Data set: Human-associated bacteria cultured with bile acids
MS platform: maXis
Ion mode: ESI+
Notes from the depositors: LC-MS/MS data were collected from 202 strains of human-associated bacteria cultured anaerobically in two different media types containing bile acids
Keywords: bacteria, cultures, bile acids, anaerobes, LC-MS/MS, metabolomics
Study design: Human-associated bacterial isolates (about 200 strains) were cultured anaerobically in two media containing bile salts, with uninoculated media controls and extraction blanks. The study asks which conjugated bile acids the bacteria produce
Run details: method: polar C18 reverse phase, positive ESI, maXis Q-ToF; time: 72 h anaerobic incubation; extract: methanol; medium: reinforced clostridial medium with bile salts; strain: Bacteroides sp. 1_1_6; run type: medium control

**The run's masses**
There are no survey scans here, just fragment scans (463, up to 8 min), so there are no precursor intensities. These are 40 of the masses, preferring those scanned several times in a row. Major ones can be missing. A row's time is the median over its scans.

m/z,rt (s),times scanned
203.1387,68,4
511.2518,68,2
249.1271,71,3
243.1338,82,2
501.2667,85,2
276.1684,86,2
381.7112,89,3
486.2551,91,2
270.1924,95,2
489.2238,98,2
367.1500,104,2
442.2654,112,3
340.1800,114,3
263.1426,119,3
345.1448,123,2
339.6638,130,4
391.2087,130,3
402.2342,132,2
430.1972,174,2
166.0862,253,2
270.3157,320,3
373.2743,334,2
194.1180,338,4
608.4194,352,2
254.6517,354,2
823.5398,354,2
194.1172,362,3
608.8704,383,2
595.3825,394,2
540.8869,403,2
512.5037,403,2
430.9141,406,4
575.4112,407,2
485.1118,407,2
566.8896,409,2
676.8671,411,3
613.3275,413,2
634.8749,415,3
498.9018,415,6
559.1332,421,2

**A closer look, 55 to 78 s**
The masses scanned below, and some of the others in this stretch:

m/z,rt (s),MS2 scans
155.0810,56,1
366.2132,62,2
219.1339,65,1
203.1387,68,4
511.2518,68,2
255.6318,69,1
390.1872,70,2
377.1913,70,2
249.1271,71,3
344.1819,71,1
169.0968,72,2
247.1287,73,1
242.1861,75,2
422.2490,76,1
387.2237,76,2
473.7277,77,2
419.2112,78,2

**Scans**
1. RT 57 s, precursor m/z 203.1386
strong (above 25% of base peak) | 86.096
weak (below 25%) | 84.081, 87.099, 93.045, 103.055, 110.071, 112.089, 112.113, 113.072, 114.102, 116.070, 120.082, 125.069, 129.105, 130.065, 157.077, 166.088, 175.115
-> Ion C9H19N2O3+, likely [M+H]+ of C9H18N2O3; structure open. (p = 0.80). Likely class: Carboxylic acids and derivatives.
Annotated peaks: 84.081: C5H10N+ | 86.096: C5H12N+ | 93.045: C5H5N2+ | 103.055: C8H7+ | 116.070: C5H10NO2+

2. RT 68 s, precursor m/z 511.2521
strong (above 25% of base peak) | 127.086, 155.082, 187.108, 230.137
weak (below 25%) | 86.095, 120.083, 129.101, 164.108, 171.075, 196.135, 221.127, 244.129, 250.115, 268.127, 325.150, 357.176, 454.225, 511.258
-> Tentatively CC(NC(=O)C1CCCN1C(=O)CNC(=O)C1CC(O)CN1C(=O)C1CCCN1C(=O)CN)C(=O)O or a related isomer (C22H34N6O8, [M+H]+). (p = 0.67).
Annotated peaks: 127.086: C6H11N2O+ | 155.082: C7H11N2O2+ | 164.108: C10H14NO+ | 187.108: C8H15N2O3+ | 244.129: C10H18N3O4+ | 250.115: C7H16N5O5+ | 325.150: C14H21N4O5+ | 357.176: C15H25N4O6+

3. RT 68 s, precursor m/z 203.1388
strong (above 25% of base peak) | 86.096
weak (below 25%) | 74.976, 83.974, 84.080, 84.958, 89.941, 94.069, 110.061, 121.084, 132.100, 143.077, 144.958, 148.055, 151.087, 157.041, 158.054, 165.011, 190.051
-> Tentative composition C9H19N2O3+. (p = 0.80). Likely class: Carboxylic acids and derivatives.
Ranked candidates for C9H18N2O3 [M+H]+: Leu-ala, CC(C)CC(N)C(=O)NC(C)C(=O)O: 5% | H-Beta-Ala-Leu-OH, CC(C)CC(NC(=O)CCN)C(=O)O: 4% | Ala-Leu, CC(C)CC(NC(=O)C(C)N)C(=O)O: 3% | none of these: 88%
Annotated peaks: 84.080: C5H10N+ | 86.096: C5H12N+ | 151.087: C8H11N2O+

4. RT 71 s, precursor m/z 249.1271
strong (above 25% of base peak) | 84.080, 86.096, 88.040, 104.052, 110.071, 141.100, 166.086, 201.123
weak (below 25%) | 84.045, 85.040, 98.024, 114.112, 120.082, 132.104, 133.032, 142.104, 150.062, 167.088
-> Ion C10H21N2O3S+, likely [M+H]+ of C10H20N2O3S; structure open. (p = 0.77). Likely class: Carboxylic acids and derivatives.
Annotated peaks: 84.045: C4H6NO+ | 85.040: C3H5N2O+ | 86.096: C5H12N+ | 88.040: C3H6NO2+ | 98.024: C4H4NO2+ | 104.052: C4H10NS+ | 133.032: C5H9O2S+ | 166.086: C9H12NO2+ | 201.123: C9H17N2O3+

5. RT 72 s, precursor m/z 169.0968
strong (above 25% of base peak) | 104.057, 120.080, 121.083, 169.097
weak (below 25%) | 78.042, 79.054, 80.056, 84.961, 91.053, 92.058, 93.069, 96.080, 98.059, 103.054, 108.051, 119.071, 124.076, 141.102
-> Tentative composition C8H13N2O2+.

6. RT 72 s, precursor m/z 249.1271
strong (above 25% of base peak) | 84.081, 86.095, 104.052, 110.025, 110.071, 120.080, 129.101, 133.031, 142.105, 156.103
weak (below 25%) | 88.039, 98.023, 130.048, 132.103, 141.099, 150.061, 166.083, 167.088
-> Tentative composition C10H21N2O3S+. This scan alone may not settle the call.

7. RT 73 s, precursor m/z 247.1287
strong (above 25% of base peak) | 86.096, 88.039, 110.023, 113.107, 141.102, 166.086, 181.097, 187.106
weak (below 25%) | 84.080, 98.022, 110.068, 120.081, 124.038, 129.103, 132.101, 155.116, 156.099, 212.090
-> Tentatively aspartylleucine, CC(C)CC(NC(=O)C(N)CC(=O)O)C(=O)O or a related isomer (C10H18N2O5, [M+H]+). (p = 0.58). Likely class: Carboxylic acids and derivatives.
Annotated peaks: 84.080: C5H10N+ | 86.096: C5H12N+ | 88.039: C3H6NO2+ | 110.023: C5H4NO2+ | 113.107: C6H13N2+ | 120.081: C8H10N+ | 129.103: C6H13N2O+ | 141.102: C7H13N2O+ | 166.086: C9H12NO2+ | 181.097: C9H13N2O2+

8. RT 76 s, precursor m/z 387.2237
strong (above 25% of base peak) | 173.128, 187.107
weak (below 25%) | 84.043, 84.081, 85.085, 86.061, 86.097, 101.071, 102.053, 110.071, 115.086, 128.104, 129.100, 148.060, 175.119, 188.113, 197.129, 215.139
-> Tentative composition C17H31N4O6+. (p = 0.67).
Annotated peaks: 84.081: C5H10N+ | 86.061: C4H8NO+ | 86.097: C5H12N+ | 101.071: C4H9N2O+ | 110.071: C5H8N3+ | 115.086: C5H11N2O+ | 148.060: C5H10NO4+ | 173.128: C8H17N2O2+ | 175.119: C6H15N4O2+ | 187.107: C8H15N2O3+ | 197.129: C10H17N2O2+ | 215.139: C10H19N2O3+

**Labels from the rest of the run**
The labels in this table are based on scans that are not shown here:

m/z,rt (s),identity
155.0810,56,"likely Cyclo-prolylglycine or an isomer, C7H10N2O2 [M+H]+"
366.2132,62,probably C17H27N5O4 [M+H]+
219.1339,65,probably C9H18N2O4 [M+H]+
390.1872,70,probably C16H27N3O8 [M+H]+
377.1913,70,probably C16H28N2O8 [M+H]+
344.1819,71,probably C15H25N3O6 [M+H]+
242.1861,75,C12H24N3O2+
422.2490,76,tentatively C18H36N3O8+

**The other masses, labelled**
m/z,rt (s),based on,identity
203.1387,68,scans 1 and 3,probably C9H18N2O3 [M+H]+
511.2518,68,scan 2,"tentatively CC(NC(=O)C1CCCN1C(=O)CNC(=O)C1CC(O)CN1C(=O)C1CCCN1C(=O)CN)C(=O)O or an isomer, C22H34N6O8 [M+H]+"
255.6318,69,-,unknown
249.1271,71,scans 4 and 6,probably C10H20N2O3S [M+H]+
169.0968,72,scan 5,tentatively C8H13N2O2+
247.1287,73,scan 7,"tentatively aspartylleucine or an isomer, C10H18N2O5 [M+H]+"
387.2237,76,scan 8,tentatively C17H31N4O6+
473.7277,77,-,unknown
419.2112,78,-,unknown